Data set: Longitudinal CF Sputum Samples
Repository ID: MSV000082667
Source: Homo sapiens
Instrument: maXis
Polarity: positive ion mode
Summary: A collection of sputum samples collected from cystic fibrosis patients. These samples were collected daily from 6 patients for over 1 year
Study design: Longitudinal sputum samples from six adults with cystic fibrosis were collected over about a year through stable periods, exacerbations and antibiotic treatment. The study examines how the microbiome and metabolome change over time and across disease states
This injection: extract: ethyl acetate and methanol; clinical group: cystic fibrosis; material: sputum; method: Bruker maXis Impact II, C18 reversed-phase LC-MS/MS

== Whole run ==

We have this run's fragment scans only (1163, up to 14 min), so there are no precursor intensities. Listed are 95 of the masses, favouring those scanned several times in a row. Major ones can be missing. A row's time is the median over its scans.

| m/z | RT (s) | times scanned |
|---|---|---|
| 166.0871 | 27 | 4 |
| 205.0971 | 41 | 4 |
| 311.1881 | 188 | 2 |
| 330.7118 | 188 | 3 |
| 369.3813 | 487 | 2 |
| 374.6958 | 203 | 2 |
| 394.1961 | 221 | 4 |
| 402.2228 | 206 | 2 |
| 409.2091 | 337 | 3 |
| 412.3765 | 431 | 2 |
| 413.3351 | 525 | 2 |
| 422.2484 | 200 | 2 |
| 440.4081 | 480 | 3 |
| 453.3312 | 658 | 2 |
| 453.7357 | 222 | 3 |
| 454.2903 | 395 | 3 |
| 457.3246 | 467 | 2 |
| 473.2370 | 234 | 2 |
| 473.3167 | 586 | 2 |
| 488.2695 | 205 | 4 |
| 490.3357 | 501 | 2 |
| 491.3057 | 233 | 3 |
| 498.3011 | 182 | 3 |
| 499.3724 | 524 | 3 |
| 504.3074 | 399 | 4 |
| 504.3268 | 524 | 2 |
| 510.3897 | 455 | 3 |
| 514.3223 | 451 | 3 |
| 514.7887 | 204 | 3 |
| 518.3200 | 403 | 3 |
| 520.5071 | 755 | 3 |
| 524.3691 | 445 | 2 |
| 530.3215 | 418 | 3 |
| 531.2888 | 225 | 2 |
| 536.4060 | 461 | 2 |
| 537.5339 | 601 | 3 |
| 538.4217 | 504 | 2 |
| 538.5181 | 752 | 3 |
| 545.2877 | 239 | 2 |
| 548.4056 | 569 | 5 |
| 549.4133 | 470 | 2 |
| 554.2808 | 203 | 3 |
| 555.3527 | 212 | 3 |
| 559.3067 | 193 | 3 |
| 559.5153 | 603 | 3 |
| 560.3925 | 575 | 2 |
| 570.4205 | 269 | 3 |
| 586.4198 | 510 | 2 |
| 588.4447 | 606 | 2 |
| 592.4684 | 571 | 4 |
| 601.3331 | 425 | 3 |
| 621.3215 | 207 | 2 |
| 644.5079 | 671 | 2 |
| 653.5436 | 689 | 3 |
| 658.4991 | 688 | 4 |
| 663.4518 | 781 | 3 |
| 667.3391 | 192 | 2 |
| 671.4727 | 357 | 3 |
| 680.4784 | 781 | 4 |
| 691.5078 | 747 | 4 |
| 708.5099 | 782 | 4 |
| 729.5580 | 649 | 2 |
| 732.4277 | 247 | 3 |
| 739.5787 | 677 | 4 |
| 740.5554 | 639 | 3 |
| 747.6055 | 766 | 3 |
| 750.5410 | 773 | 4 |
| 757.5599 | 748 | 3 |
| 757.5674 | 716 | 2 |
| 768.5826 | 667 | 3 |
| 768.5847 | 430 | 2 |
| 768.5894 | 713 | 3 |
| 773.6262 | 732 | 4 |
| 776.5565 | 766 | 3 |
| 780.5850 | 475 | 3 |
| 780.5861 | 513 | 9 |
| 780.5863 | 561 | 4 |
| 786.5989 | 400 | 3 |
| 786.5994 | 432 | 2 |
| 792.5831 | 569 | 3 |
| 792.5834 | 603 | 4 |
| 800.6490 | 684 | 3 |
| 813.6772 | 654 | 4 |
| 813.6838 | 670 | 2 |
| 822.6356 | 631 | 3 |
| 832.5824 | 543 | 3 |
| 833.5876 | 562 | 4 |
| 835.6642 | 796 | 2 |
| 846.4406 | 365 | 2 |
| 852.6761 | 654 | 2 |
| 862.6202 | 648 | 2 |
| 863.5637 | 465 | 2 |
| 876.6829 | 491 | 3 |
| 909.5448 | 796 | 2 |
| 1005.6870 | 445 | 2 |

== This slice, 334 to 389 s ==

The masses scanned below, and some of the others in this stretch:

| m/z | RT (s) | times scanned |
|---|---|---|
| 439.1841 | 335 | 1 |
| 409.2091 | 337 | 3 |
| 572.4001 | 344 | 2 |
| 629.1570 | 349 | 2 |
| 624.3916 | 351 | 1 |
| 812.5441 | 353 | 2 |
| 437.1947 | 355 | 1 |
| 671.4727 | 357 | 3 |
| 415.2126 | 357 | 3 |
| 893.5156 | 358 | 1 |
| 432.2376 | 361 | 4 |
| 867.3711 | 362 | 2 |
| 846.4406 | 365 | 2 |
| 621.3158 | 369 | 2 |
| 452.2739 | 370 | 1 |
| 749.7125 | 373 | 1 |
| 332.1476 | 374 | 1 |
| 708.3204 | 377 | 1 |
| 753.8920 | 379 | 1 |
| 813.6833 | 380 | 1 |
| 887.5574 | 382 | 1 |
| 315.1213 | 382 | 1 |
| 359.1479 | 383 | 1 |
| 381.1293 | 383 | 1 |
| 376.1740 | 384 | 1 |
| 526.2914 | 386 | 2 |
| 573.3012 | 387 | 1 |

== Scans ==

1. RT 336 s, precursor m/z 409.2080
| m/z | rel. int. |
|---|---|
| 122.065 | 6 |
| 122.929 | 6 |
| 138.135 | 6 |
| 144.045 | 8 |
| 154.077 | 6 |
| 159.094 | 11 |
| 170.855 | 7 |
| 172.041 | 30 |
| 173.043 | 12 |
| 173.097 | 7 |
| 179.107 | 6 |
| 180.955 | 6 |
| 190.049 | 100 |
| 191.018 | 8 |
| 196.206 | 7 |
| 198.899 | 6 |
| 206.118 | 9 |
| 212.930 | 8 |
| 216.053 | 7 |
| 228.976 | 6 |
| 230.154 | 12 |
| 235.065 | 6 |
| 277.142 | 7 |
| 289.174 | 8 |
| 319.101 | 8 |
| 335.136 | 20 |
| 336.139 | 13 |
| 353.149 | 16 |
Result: Tentative composition C24H29N2O4+. A better scan would help confirm this.

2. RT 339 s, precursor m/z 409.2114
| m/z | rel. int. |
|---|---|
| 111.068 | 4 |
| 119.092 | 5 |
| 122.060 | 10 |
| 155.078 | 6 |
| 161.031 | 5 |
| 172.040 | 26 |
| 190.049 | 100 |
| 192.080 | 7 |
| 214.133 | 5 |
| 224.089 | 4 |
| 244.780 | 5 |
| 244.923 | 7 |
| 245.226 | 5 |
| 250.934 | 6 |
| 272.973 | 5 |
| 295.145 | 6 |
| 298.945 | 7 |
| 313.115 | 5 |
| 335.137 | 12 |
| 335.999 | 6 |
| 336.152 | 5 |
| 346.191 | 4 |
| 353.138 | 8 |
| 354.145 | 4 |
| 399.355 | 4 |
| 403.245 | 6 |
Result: Peaks explained: 335.137 C20H19N2O3+, 190.049 C10H8NO3+, 172.040 C10H6NO2+, 122.060 C7H8NO+. Likely formula C24H28N2O4 ([M+H]+, ion C24H29N2O4+).

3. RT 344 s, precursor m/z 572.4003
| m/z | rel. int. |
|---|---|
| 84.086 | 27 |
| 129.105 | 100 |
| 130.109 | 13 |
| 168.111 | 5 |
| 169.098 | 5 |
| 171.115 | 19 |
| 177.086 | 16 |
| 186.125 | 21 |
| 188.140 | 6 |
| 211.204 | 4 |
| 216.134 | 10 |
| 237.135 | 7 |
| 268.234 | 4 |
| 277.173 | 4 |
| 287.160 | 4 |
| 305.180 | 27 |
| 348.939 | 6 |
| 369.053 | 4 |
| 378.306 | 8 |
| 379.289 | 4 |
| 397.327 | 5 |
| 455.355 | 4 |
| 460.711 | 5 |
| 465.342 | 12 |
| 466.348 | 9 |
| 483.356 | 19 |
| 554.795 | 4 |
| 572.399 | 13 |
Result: Tentative composition C28H54N5O7+. A better scan would help confirm this. Much of the strong signal is not assigned to this ion.

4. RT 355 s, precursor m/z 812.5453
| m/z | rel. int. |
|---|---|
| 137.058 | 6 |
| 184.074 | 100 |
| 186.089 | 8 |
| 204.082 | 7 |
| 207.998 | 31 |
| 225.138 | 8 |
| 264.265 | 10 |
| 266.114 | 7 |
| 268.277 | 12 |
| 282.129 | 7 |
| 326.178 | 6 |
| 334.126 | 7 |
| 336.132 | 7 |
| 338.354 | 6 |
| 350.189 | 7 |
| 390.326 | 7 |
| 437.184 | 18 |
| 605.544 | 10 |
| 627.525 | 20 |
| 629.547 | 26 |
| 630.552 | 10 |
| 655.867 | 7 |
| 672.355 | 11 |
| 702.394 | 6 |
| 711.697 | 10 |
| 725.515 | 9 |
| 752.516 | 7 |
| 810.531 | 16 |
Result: A weak lead: PS 38:4, C44H78NO10P, [M+H]+.

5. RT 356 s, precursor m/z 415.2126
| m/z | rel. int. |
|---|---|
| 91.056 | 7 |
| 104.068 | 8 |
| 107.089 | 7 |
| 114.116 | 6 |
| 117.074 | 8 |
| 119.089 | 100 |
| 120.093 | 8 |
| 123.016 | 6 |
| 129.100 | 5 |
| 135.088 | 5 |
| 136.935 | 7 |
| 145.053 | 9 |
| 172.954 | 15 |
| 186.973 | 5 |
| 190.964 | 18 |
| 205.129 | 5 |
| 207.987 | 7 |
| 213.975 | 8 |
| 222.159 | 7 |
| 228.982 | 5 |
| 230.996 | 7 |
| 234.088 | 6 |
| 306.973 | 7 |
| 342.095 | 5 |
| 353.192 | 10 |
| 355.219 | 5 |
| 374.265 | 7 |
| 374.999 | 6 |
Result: Tentative composition C24H31O6+. Much of the strong signal is not assigned to this ion.

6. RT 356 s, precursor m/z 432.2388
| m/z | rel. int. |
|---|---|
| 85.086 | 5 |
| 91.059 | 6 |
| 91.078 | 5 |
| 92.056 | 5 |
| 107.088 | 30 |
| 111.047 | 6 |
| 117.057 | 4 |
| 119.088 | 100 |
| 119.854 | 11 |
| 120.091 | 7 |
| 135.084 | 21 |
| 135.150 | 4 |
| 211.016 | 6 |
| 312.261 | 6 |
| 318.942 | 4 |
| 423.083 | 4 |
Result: Tentative composition C24H34NO6+. Much of the strong signal is not assigned to this ion.

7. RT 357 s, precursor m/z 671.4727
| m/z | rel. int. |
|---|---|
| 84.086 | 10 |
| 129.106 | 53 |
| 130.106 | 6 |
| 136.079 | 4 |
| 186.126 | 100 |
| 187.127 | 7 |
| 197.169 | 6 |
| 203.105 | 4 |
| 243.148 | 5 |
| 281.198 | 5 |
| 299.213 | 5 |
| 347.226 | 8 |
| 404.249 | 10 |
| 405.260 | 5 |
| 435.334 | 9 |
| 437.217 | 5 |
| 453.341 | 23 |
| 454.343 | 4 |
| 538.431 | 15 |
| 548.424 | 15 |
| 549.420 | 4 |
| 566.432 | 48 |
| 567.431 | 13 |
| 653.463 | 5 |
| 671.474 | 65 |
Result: Likely formula C33H62N6O8 ([M+H]+, ion C33H63N6O8+).

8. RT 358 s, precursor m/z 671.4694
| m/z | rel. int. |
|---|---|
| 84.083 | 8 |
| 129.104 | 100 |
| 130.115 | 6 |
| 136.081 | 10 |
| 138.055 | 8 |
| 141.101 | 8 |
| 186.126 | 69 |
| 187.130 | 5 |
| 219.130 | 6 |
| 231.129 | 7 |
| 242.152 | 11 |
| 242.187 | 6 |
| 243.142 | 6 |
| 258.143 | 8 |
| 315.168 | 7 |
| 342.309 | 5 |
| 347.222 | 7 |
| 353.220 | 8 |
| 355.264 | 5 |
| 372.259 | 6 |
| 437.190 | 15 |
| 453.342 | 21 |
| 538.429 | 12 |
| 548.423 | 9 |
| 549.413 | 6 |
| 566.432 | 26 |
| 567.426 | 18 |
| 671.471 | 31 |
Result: Likely formula C33H62N6O8 ([M+H]+, ion C33H63N6O8+). A better scan would help confirm this.

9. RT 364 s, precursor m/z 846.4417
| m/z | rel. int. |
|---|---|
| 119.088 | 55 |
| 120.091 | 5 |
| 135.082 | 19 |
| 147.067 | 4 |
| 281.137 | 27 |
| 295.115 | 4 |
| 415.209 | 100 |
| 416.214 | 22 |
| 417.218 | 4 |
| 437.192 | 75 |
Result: Tentative composition C48H64NO12+. Another ion of the same compound would help confirm this.

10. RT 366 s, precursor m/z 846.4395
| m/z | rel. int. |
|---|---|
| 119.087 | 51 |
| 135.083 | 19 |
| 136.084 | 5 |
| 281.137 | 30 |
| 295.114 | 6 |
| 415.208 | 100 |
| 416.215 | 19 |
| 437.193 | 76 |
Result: Likely formula C24H30O6 ([2M+NH4]+, ion C48H64NO12+). Another ion of the same compound would help confirm this.

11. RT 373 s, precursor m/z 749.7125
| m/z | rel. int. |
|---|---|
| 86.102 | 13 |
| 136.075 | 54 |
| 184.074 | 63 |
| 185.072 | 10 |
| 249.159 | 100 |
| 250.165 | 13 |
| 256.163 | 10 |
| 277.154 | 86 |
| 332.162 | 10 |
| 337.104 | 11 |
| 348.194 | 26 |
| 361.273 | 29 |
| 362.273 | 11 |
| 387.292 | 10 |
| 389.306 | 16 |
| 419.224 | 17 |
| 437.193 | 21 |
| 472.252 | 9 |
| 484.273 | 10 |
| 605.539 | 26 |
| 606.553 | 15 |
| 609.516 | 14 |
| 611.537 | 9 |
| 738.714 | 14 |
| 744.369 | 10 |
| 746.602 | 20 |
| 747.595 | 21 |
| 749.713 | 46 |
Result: Ranked ion formulas (unconfirmed): C47H93N2O4+ 0.11. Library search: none.

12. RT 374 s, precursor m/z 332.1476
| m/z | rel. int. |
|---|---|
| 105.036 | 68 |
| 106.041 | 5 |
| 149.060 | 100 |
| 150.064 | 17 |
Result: C18H18O5, seen as [M+NH4]+; assigned to Diethylene glycol dibenzoate, O=C(OCCOCCOC(=O)c1ccccc1)c1ccccc1. Class: Benzene and substituted derivatives. A better scan would help confirm this.
Possible structures for C18H18O5 [M+NH4]+ (probability): 0.91 Diethylene glycol dibenzoate, O=C(OCCOCCOC(=O)c1ccccc1)c1ccccc1; 0.09 other

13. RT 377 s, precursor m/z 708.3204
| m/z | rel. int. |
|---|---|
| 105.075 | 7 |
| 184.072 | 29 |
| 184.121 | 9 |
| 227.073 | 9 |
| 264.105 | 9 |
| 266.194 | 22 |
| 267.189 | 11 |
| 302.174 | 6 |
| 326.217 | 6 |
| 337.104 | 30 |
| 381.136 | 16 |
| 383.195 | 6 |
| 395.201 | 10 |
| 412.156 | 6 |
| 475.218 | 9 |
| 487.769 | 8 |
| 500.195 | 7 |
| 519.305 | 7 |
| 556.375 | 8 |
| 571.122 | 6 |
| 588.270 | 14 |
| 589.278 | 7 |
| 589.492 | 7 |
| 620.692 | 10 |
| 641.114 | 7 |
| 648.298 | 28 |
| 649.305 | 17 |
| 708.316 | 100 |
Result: Losses from the precursor: C2H4O2 to 648.298. Formula: undetermined. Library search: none.

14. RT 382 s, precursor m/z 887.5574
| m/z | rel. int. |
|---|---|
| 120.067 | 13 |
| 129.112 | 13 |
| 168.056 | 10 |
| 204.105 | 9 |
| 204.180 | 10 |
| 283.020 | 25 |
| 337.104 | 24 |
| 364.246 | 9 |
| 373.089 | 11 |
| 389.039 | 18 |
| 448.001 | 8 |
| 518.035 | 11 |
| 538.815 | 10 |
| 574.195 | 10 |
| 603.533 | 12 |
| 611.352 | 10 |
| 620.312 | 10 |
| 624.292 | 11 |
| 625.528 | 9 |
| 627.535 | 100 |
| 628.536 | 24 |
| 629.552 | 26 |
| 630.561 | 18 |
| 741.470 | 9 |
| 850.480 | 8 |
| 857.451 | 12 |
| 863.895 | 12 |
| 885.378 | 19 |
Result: Fragments: 629.552 C41H73O4+, 627.535 C41H71O4+. A weak lead: PI 38:4, C47H83O13P, [M+H]+.

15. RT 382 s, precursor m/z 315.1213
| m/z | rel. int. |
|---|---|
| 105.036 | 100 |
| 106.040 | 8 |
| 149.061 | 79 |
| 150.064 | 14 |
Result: Composition C18H19O5+; not identified further. A better scan would help confirm this. Much of the strong signal is not assigned to this ion.

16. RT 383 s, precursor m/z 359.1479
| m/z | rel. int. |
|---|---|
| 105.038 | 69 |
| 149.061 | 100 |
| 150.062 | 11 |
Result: Tentative composition C20H23O6+. Another ion of the same compound would help confirm this.

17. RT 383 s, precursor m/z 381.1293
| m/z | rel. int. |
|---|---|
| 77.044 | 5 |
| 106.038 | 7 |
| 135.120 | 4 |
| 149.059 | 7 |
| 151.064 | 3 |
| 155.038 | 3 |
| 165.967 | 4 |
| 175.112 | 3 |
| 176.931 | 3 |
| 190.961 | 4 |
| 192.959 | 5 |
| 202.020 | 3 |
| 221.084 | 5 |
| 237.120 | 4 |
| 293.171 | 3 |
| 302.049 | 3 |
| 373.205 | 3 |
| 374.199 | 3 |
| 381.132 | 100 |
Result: Tentative composition C20H22NaO6+. A better scan would help confirm this.

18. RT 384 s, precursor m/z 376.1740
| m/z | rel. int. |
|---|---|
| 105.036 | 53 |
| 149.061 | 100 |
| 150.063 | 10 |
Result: Likely Triethylene glycol dibenzoate, O=C(OCCOCCOCCOC(=O)c1ccccc1)c1ccccc1 (C20H22O6, [M+NH4]+). A better scan would help confirm this.
Possible structures for C20H22O6 [M+NH4]+ (probability): 0.88 Triethylene glycol dibenzoate, O=C(OCCOCCOCCOC(=O)c1ccccc1)c1ccccc1; 0.12 other

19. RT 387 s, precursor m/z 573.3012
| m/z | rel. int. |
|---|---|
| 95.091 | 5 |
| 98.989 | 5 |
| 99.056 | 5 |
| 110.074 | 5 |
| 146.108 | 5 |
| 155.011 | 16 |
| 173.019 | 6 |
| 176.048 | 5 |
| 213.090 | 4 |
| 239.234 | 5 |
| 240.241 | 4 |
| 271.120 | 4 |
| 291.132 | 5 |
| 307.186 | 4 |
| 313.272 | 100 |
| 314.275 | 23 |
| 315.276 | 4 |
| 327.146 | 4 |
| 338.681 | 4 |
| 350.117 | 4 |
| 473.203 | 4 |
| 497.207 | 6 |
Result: A weak lead: LPI 16:0, C25H49O12P, [M+H]+. A better scan would help confirm this.

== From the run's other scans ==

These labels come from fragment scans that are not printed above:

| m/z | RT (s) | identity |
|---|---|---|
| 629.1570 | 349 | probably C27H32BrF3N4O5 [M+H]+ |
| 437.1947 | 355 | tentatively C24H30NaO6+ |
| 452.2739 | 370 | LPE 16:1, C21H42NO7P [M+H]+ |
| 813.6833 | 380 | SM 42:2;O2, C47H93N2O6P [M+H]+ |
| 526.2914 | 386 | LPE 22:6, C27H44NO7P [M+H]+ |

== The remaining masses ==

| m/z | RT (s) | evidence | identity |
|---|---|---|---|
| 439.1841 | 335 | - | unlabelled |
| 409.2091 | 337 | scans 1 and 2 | probably C24H28N2O4 [M+H]+ |
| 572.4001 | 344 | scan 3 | tentatively C28H54N5O7+ (the spectrum may be mixed) |
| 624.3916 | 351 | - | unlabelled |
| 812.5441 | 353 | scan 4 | tentatively PS 38:4, C44H78NO10P [M+H]+ |
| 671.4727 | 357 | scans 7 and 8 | probably C33H62N6O8 [M+H]+ |
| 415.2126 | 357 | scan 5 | tentatively C24H31O6+ (the spectrum may be mixed) |
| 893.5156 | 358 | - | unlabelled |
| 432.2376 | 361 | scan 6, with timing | probably [M+NH4]+ of the molecule that gives 846.4406 (C24H30O6) |
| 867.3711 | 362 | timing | probably [2M+K]+ of the molecule that gives 846.4406 (C24H30O6) |
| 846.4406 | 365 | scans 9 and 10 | probably C24H30O6 [2M+NH4]+ |
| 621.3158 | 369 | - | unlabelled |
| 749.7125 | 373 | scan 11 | unlabelled |
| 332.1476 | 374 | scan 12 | likely Diethylene glycol dibenzoate, C18H18O5 [M+NH4]+, usually a lab contaminant |
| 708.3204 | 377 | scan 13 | unlabelled |
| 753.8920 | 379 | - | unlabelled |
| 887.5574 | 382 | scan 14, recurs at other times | tentatively PI 38:4, C47H83O13P [M+H]+ (perhaps background, or a peak's tail) |
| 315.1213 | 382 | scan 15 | probably C18H19O5+ (the spectrum may be mixed) |
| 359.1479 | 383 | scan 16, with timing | probably [M+H]+ of the molecule that gives 376.1740 (likely Triethylene glycol dibenzoate), usually a lab contaminant |
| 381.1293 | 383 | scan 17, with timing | probably [M+Na]+ of the molecule that gives 376.1740 (likely Triethylene glycol dibenzoate), usually a lab contaminant |
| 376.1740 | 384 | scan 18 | likely Triethylene glycol dibenzoate, C20H22O6 [M+NH4]+, usually a lab contaminant |
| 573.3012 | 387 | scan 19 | tentatively LPI 16:0, C25H49O12P [M+H]+ |

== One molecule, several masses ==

- At 365 s, 3 masses probably come from one molecule, C24H30O6: 846.4406 [2M+NH4]+, 432.2376 [M+NH4]+ and 867.3711 [2M+K]+.
- At 384 s, 3 masses probably come from one molecule, likely Triethylene glycol dibenzoate (C20H22O6), usually a lab contaminant: 376.1740 [M+NH4]+, 359.1479 [M+H]+ and 381.1293 [M+Na]+.